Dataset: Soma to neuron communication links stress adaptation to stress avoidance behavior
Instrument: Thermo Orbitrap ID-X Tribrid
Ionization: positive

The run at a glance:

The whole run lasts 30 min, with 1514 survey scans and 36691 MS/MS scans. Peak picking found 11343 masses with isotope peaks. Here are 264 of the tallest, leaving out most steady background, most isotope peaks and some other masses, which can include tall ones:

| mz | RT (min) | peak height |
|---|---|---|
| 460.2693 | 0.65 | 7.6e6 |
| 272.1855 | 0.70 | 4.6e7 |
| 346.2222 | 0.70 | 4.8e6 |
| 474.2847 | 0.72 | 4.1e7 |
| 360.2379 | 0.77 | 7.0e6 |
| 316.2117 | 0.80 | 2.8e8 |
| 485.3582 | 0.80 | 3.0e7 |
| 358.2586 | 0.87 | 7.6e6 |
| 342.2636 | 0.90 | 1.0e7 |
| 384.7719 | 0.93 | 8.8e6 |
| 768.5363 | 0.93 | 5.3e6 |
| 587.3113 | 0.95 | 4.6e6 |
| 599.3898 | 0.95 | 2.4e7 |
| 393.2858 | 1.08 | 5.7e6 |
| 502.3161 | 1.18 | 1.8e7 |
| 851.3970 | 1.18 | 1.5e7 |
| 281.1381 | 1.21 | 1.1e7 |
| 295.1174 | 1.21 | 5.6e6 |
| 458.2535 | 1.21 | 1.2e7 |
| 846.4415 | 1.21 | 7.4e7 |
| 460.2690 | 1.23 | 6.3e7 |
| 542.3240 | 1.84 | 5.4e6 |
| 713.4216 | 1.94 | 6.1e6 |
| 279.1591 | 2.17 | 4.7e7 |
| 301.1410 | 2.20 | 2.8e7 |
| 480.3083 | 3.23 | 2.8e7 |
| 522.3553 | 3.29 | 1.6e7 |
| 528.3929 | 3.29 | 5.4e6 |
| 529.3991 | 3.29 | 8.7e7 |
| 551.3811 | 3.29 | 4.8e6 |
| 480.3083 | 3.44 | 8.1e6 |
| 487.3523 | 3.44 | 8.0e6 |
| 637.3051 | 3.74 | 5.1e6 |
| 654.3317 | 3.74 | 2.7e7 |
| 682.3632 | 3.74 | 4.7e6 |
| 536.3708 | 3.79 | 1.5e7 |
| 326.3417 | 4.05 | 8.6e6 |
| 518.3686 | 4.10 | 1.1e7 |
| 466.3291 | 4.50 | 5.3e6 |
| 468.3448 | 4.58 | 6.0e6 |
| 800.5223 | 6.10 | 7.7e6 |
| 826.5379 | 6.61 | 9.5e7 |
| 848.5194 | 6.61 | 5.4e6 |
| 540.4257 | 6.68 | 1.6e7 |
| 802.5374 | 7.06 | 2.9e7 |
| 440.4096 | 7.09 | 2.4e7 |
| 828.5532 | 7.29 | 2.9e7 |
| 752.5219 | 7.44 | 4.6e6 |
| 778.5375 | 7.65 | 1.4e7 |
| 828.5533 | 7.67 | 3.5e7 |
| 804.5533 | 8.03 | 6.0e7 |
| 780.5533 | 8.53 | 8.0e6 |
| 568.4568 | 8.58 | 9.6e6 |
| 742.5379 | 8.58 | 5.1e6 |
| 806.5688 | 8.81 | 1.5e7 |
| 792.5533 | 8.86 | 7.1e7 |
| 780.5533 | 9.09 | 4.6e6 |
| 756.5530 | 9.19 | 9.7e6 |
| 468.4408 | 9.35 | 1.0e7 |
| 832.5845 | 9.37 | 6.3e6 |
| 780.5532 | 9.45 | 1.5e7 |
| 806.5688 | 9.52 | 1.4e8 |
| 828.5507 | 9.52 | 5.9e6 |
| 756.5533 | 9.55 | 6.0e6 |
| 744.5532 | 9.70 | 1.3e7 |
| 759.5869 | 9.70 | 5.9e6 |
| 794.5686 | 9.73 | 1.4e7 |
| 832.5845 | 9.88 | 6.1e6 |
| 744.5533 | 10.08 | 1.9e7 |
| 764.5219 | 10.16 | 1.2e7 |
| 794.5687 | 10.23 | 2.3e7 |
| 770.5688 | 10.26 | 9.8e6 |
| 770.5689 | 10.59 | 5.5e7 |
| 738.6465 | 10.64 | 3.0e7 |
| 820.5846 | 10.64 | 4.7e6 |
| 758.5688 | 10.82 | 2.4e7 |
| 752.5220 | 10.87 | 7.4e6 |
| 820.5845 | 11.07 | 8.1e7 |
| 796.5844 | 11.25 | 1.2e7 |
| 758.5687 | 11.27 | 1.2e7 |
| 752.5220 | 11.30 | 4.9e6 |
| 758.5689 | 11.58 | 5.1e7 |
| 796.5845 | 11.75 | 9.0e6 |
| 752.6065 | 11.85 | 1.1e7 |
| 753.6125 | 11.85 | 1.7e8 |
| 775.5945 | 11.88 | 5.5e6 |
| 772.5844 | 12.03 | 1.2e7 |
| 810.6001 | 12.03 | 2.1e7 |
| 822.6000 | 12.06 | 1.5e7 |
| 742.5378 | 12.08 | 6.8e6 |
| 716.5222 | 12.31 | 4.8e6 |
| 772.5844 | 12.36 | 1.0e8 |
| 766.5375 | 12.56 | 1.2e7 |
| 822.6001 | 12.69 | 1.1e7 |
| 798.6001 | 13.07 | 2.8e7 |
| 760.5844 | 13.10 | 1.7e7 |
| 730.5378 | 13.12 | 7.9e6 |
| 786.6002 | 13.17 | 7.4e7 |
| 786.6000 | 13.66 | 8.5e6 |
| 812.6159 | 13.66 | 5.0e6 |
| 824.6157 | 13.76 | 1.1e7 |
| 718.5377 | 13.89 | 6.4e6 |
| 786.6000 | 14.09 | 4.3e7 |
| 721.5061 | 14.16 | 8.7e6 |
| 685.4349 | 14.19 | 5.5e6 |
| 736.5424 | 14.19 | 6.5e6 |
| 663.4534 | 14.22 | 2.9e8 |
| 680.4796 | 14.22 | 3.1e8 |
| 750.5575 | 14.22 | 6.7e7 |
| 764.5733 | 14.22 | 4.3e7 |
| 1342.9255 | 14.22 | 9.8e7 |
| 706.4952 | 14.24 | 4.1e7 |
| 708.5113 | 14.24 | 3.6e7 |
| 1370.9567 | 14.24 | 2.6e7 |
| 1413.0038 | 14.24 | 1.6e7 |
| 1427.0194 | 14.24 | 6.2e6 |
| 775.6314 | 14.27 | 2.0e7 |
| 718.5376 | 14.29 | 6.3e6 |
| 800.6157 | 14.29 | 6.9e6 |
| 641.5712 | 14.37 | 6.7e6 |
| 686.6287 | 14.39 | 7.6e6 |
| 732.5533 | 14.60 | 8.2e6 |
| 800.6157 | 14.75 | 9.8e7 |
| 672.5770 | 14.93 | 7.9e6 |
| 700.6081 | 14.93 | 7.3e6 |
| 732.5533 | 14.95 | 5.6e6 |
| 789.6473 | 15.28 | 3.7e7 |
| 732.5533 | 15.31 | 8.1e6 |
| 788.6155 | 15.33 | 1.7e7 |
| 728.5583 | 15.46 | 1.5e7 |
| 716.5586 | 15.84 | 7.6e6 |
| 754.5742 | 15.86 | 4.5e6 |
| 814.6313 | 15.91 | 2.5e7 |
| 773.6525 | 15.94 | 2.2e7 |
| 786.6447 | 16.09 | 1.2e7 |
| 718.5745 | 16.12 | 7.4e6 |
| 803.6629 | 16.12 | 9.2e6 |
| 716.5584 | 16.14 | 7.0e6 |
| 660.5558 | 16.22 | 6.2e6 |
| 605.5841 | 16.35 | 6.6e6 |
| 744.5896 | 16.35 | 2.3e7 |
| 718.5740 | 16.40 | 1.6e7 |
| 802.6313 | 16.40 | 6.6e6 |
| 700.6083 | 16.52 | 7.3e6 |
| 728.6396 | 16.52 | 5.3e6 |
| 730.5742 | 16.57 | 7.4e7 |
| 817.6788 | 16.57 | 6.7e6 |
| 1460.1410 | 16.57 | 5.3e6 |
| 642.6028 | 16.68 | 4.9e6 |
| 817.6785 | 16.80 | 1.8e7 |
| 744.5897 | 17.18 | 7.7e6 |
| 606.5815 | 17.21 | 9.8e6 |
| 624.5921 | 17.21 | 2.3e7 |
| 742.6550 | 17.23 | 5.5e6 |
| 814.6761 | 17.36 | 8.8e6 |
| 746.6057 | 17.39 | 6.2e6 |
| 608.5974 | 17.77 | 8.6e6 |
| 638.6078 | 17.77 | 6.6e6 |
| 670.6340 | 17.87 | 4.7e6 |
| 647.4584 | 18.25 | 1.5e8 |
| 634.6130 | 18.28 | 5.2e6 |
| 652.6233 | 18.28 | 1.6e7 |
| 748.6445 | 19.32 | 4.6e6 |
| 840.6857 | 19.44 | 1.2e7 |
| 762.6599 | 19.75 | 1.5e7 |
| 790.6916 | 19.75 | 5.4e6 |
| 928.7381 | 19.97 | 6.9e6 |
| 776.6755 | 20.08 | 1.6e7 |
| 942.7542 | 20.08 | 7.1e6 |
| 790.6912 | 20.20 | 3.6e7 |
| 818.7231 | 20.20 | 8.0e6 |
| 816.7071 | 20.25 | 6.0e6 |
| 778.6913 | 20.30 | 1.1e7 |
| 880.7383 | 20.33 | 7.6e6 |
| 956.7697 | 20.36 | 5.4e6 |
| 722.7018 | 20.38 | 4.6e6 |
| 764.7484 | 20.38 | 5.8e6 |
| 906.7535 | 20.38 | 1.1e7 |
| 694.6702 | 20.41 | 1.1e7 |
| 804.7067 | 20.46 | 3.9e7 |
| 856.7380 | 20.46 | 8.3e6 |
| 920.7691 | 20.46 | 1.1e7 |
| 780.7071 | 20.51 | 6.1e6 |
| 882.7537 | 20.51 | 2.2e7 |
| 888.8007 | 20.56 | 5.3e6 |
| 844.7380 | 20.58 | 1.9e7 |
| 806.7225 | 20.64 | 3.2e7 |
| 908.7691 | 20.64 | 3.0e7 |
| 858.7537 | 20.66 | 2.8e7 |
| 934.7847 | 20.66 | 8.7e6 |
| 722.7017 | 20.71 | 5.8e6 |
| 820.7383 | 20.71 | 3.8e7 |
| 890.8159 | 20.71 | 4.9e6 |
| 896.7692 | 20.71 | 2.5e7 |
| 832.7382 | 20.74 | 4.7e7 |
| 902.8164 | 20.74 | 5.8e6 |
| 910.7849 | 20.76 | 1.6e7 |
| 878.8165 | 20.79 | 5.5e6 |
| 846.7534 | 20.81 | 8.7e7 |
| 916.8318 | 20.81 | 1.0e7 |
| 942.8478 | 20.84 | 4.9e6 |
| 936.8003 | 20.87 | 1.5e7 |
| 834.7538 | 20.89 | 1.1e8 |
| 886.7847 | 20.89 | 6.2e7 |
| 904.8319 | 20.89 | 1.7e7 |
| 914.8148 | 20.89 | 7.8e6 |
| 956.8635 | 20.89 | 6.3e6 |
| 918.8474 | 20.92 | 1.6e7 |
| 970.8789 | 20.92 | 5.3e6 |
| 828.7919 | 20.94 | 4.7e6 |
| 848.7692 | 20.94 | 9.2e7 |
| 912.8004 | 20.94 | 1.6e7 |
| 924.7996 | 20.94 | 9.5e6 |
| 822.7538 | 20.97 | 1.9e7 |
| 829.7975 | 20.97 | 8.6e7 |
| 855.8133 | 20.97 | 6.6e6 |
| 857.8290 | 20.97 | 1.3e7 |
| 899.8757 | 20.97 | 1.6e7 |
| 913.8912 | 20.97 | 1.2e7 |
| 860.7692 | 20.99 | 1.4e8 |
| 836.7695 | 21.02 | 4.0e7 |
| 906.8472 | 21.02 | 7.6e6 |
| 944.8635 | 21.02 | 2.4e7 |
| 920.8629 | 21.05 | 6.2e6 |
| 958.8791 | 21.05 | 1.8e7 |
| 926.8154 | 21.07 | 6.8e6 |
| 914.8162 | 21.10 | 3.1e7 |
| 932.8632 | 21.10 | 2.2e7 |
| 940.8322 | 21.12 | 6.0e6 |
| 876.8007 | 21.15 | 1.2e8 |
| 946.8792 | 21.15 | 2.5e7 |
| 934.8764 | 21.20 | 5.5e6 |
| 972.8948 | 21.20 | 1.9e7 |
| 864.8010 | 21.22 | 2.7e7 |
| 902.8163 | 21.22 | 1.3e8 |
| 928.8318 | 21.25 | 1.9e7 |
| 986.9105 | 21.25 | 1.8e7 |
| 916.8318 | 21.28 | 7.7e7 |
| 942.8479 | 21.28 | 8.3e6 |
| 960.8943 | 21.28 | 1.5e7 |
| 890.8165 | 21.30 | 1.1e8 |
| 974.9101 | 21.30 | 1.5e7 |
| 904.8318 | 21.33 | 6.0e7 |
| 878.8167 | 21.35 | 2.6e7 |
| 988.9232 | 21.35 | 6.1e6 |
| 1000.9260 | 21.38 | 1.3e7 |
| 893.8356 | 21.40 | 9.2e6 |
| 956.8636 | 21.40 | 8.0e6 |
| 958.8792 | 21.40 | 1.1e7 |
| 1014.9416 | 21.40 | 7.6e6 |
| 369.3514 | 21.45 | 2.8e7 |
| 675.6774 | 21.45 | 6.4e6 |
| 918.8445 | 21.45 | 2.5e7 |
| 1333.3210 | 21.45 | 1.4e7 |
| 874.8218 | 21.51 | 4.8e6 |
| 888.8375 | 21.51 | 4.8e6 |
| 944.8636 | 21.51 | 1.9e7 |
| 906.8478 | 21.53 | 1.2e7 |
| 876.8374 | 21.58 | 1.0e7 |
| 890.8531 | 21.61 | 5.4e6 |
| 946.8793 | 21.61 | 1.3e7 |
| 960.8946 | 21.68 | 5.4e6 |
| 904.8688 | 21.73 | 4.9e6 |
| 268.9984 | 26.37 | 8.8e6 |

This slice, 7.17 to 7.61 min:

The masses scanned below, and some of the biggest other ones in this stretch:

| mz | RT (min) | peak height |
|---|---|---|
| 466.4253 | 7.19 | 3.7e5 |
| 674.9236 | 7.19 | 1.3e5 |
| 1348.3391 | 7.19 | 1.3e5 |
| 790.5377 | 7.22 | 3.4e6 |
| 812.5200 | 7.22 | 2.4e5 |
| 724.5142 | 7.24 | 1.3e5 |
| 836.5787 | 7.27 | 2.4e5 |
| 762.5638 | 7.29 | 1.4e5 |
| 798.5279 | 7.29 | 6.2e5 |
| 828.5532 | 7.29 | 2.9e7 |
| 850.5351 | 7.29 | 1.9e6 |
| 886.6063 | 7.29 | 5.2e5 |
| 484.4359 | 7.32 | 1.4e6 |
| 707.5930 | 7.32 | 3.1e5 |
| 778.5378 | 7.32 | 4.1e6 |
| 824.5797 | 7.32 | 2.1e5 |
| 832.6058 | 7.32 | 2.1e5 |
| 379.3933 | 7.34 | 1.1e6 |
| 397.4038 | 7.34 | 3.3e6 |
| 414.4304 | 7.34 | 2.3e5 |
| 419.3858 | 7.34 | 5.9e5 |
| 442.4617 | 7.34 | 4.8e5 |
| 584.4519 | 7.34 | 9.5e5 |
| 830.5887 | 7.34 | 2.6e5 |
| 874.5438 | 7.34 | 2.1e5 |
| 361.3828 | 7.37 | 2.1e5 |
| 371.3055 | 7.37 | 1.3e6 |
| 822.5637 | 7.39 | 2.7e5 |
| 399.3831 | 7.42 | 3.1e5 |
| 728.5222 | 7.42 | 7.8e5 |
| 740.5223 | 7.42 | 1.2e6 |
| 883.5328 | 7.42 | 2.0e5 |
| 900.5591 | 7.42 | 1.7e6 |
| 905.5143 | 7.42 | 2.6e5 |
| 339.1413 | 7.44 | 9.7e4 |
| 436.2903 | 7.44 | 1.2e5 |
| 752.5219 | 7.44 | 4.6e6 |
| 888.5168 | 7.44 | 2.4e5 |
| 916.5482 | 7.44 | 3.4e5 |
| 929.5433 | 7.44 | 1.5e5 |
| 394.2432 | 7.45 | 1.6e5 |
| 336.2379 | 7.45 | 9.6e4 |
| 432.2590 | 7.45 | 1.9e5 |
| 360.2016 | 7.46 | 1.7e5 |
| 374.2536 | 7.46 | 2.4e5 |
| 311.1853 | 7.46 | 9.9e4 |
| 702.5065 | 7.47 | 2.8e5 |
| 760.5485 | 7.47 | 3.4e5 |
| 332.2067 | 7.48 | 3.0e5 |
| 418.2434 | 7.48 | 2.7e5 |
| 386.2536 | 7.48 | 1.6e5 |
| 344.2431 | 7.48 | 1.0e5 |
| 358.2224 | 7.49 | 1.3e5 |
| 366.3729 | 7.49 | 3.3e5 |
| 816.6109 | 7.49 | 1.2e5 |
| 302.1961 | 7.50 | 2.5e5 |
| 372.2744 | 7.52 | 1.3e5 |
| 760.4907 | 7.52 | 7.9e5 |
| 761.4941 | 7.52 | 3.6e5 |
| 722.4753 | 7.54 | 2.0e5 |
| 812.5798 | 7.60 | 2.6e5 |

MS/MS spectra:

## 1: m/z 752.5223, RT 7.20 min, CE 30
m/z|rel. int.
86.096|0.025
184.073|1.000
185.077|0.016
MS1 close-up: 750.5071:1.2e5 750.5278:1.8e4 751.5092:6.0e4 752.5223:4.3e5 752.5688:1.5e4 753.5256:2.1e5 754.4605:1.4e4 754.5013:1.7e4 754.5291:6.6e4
C42H75NO8P+; most likely C42H74NO8P as [M+H]+. No structure assigned. Confidence 0.99. Likely class: Glycerophospholipids.
Peak formulas, by exact mass: 184.073 C5H15NO4P+

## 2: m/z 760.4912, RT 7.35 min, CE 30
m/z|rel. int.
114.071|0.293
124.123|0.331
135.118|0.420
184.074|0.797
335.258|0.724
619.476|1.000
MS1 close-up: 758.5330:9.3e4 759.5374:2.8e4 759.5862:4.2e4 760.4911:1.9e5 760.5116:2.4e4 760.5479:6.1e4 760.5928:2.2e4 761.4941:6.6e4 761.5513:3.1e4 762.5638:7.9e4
Best ion formula, uncertain: C43H71NO8P+. This scan alone may not settle the call.

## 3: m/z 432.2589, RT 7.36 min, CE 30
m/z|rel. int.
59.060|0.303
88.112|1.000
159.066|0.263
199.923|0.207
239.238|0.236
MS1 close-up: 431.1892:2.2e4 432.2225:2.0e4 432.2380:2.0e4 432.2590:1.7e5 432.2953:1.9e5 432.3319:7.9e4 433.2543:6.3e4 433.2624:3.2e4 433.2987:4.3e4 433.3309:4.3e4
Low-mass fragments fit 159.066 C8H7N4+, 88.112 C5H14N+, 59.060 C2H7N2+. The spectrum may be mixed.

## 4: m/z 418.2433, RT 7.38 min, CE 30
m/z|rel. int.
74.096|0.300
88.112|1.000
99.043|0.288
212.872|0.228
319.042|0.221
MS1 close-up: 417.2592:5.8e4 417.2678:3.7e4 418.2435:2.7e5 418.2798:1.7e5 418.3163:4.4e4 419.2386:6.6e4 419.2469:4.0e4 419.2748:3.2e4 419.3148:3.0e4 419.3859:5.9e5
Candidate ion formulas, none certain: C20H36NO8+ 0.30. Low-mass fragments fit 88.112 C5H14N+, 74.096 C4H12N+.

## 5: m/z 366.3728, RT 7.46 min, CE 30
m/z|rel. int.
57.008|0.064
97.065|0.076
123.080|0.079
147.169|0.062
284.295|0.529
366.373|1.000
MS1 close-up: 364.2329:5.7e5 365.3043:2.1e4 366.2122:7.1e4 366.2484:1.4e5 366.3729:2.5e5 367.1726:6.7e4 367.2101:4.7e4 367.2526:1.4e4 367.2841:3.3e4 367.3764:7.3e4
Ion formula C24H48NO+; adduct and structure open. Confidence 0.90.
Peak formulas, by exact mass: 97.065 C6H9O+; 123.080 C8H11O+; 284.295 C18H38NO+; 366.373 C24H48NO+ (precursor)

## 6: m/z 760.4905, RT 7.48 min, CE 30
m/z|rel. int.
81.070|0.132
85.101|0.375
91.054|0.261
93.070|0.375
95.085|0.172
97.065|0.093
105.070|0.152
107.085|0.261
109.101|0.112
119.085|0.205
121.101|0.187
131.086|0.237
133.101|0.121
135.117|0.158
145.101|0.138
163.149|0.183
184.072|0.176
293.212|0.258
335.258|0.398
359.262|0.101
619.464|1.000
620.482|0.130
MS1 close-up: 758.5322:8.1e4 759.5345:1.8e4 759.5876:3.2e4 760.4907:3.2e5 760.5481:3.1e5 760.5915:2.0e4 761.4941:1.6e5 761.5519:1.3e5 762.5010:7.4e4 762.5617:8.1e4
Ion formula C43H71NO8P+; adduct and structure open. Confidence 1.00.
Peak formulas, by exact mass: 81.070 C6H9+; 85.101 C6H13+; 91.054 C7H7+; 93.070 C7H9+; 95.085 C7H11+; 97.065 C6H9O+; 105.070 C8H9+; 107.085 C8H11+; 109.101 C8H13+; 119.085 C9H11+; 121.101 C9H13+; 131.086 C10H11+; 133.101 C10H13+; 135.117 C10H15+; 145.101 C11H13+; 184.072 C5H15NO4P+; 293.212 C21H27N+•; 335.258 C21H35O3+

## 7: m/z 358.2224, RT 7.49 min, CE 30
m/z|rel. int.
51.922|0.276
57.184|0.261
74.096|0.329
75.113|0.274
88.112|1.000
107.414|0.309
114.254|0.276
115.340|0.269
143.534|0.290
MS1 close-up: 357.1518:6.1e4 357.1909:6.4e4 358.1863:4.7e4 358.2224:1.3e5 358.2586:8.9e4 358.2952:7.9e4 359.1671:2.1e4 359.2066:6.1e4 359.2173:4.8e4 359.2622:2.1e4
Best ion formula, uncertain: C18H32NO6+. Another ion of the same compound would help confirm this. Some main peaks are unassigned, so the spectrum may be mixed. The spectrum may be mixed.

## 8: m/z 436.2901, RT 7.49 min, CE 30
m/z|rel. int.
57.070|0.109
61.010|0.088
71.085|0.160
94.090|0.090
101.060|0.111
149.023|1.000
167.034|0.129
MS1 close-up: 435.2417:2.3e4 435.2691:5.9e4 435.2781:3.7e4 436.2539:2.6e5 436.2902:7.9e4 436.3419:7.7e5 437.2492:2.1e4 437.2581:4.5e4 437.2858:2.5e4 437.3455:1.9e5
Low-mass fragments fit 101.060 C5H9O2+, 71.085 C5H11+, 57.070 C4H9+. The spectrum may be mixed.

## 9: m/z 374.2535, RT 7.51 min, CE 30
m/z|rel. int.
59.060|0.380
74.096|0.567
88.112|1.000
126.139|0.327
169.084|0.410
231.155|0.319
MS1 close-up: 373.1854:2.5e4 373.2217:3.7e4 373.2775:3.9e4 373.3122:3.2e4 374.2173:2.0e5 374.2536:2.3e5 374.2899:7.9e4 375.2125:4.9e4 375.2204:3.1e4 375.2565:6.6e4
Best ion formula, uncertain: C19H36NO6+. This scan alone may not settle the call. Confidence 0.88. The spectrum may be mixed.
Peak formulas, by exact mass: 74.096 C4H12N+; 88.112 C5H14N+

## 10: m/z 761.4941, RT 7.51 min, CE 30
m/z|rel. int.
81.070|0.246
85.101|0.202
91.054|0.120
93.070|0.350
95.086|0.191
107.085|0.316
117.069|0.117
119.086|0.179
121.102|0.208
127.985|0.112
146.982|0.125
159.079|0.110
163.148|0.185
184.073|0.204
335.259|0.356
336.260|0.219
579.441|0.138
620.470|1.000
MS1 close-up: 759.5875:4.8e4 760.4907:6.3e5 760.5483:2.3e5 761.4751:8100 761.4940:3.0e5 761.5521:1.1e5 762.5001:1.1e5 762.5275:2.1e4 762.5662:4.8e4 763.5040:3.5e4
Best ion formula, uncertain: C43H71NO8P+. The selected precursor is its M+1 isotope peak. Confidence 0.74.

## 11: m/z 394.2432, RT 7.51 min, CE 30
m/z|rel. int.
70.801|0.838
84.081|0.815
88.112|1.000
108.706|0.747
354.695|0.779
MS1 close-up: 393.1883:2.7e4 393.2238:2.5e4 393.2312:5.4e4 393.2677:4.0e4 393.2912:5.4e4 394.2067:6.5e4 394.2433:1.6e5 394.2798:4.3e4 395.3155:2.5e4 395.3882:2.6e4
Best ion formula, uncertain: C18H36NO8+. Another ion of the same compound would help confirm this. Some main peaks are unassigned, so the spectrum may be mixed.

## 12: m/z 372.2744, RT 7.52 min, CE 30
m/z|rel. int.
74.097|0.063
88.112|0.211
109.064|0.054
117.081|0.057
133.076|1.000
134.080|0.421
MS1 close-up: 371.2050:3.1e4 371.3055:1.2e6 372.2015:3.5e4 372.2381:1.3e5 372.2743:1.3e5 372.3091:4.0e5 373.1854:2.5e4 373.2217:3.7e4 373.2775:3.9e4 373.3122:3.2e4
Low-mass fragments fit 133.076 C8H9N2+, 88.112 C5H14N+, 74.097 C4H12N+. The spectrum may be mixed.

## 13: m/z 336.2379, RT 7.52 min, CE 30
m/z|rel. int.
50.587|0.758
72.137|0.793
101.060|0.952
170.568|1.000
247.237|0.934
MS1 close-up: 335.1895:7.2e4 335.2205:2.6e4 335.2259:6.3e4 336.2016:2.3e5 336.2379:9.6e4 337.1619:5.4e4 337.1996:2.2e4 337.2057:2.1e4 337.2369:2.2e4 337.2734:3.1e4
Ion formula C16H34NO6+; adduct and structure open. This scan alone may not settle the call. Some main peaks are unassigned, so the spectrum may be mixed. The spectrum may be mixed.

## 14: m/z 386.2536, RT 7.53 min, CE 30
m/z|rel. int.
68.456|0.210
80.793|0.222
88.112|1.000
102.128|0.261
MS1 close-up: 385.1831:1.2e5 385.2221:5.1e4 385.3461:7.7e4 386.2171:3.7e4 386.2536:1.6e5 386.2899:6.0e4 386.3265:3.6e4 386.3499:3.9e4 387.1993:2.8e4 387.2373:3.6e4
Best ion formula, uncertain: C20H36NO6+. This scan alone may not settle the call. Confidence 0.77. The spectrum may be mixed.
Peak formulas, by exact mass: 88.112 C5H14N+; 102.128 C6H16N+

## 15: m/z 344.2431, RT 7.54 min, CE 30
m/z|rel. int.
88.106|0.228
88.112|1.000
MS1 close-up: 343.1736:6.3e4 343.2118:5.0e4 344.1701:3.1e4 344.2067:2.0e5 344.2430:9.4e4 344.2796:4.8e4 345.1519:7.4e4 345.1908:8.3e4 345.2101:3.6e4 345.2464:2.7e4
Best ion formula, uncertain: C18H34NO5+. This scan alone may not settle the call. Confidence 0.83. The spectrum may be mixed.
Peak formulas, by exact mass: 88.112 C5H14N+

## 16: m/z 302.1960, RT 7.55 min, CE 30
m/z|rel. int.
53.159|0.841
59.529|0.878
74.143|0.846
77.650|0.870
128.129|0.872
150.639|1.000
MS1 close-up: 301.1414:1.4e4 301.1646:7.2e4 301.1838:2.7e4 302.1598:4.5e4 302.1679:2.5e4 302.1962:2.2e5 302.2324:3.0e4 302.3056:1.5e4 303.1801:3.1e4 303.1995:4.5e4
Best ion formula, uncertain: C15H28NO5+. This scan alone may not settle the call. Some main peaks are unassigned, so the spectrum may be mixed.

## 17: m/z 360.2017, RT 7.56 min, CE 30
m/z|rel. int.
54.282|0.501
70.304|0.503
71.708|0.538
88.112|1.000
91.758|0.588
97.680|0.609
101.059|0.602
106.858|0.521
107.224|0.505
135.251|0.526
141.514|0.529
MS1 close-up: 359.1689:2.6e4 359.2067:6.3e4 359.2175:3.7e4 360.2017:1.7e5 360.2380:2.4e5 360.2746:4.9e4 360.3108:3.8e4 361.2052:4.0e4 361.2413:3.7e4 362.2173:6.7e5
Best ion formula, uncertain: C17H30NO7+. Another ion of the same compound would help confirm this. Some main peaks are unassigned, so the spectrum may be mixed. The spectrum may be mixed.

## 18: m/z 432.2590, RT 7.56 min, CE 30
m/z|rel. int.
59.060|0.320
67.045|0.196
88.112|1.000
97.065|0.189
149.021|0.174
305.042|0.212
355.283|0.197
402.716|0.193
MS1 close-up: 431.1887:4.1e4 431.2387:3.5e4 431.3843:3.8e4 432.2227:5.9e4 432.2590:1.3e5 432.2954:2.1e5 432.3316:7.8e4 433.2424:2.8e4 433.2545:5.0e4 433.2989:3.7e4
Low-mass fragments fit 97.065 C6H9O+, 88.112 C5H14N+, 59.060 C2H7N2+. The spectrum may be mixed.

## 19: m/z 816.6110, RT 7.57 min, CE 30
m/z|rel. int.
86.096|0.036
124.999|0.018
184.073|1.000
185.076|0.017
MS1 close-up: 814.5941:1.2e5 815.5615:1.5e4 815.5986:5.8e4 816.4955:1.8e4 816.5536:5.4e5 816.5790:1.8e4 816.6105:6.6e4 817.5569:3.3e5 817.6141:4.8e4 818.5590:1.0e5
Best ion formula, uncertain: C45H87NO9P+. The spectrum may be mixed.
Peak formulas, by exact mass: 184.073 C5H15NO4P+

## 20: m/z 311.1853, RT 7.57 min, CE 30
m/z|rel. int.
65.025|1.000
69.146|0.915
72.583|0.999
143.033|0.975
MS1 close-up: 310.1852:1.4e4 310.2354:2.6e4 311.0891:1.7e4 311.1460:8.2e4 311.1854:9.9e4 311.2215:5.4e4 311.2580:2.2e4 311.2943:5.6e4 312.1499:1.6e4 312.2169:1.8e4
Best ion formula, uncertain: C17H27O5+. Another ion of the same compound would help confirm this. The spectrum may be mixed.

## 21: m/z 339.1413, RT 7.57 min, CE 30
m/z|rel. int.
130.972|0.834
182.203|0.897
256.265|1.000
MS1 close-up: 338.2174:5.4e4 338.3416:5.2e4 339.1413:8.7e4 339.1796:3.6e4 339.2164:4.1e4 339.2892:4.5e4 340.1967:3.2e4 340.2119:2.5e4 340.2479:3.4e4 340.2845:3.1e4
Ion formula C15H24NaO7+; adduct and structure open. Another ion of the same compound would help confirm this. Some main peaks are unassigned, so the spectrum may be mixed. The spectrum may be mixed.

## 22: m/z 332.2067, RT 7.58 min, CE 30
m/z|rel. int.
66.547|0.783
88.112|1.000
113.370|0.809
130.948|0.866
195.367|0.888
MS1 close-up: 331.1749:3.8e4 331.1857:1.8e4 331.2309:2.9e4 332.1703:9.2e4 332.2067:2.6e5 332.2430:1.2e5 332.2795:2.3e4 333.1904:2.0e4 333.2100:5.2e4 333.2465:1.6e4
Best ion formula, uncertain: C16H30NO6+. This scan alone may not settle the call. Some main peaks are unassigned, so the spectrum may be mixed.

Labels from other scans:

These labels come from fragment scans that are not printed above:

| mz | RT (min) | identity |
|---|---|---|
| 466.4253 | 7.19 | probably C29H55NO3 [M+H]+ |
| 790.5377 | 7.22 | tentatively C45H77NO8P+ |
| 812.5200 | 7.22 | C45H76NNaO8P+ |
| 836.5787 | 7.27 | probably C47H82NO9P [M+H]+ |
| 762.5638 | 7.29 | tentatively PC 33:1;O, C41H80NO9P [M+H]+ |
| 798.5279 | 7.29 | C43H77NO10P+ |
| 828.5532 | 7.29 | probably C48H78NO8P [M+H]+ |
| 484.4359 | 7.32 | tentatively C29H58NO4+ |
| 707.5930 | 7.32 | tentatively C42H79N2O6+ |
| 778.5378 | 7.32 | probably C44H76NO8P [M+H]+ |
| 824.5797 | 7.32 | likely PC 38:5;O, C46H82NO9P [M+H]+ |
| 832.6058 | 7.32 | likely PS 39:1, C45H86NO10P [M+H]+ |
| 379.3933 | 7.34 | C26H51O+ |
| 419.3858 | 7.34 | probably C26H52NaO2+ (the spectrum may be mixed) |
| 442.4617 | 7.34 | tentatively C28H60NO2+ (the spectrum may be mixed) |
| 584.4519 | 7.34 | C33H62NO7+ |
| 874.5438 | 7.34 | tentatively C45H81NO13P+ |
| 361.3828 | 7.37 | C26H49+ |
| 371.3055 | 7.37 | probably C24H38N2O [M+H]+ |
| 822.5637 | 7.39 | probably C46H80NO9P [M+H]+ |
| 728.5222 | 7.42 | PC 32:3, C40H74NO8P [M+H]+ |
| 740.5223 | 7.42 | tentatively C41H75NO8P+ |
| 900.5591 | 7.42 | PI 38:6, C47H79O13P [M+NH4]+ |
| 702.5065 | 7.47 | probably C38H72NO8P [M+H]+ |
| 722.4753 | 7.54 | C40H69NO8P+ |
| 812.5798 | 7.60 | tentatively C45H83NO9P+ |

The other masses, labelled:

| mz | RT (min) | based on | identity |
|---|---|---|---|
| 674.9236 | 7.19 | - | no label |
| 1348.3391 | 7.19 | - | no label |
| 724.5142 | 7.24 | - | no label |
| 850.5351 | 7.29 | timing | probably [M+Na]+ of the molecule that gives 828.5532 (C48H78NO8P) |
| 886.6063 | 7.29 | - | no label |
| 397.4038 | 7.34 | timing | probably [M+H]+ of the molecule that gives 419.3858 (C26H52O2) |
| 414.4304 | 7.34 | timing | probably [M+NH4]+ of the molecule that gives 419.3858 (C26H52O2) |
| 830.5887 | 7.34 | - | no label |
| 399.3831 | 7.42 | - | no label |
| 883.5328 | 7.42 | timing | probably [M+H]+ of the molecule that gives 900.5591 (PI 38:6) |
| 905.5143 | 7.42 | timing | probably [M+Na]+ of the molecule that gives 900.5591 (PI 38:6) |
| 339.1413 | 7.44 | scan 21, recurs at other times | probably C15H24NaO7+ (the spectrum may be mixed) (perhaps background, or a peak's tail) |
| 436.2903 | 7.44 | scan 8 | no label |
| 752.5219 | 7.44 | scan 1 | probably C42H74NO8P [M+H]+ |
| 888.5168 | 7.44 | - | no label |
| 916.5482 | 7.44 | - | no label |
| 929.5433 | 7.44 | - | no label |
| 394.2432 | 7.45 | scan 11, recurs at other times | tentatively C18H36NO8+ (the spectrum may be mixed) (perhaps background, or a peak's tail) |
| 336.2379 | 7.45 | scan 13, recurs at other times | probably C16H34NO6+ (the spectrum may be mixed) (perhaps background, or a peak's tail) |
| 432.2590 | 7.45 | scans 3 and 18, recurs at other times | no label (perhaps background, or a peak's tail) |
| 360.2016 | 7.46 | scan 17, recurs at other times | tentatively C17H30NO7+ (the spectrum may be mixed) (perhaps background, or a peak's tail) |
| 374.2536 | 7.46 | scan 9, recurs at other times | tentatively C19H36NO6+ (the spectrum may be mixed) (perhaps background, or a peak's tail) |
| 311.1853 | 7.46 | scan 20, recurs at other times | tentatively C17H27O5+ (the spectrum may be mixed) (perhaps background, or a peak's tail) |
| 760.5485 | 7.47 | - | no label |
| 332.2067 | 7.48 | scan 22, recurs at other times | tentatively C16H30NO6+ (the spectrum may be mixed) (perhaps background, or a peak's tail) |
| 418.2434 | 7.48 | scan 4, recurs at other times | no label (perhaps background, or a peak's tail) |
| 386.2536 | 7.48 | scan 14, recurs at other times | tentatively C20H36NO6+ (the spectrum may be mixed) (perhaps background, or a peak's tail) |
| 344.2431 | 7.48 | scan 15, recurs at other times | tentatively C18H34NO5+ (the spectrum may be mixed) (perhaps background, or a peak's tail) |
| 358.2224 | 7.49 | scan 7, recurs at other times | tentatively C18H32NO6+ (the spectrum may be mixed) (perhaps background, or a peak's tail) |
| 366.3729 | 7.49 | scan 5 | C24H48NO+ |
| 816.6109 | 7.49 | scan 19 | tentatively C45H87NO9P+ (the spectrum may be mixed) |
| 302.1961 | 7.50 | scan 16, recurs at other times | tentatively C15H28NO5+ (the spectrum may be mixed) (perhaps background, or a peak's tail) |
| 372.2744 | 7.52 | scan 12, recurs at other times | no label (perhaps background, or a peak's tail) |
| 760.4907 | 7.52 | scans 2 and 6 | tentatively C43H71NO8P+ |
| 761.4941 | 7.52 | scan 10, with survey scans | probably an isotope peak of 760.4907 |

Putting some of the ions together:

- At 7.29 min, 2 masses probably come from one molecule, C48H78NO8P: 828.5532 [M+H]+ and 850.5351 [M+Na]+.
- At 7.34 min, 3 masses probably come from one molecule, C26H52O2: 419.3858 [M+Na]+, 397.4038 [M+H]+ and 414.4304 [M+NH4]+.
- At 7.42 min, 3 masses probably come from one molecule, PI 38:6 (C47H79O13P): 900.5591 [M+NH4]+, 883.5328 [M+H]+ and 905.5143 [M+Na]+.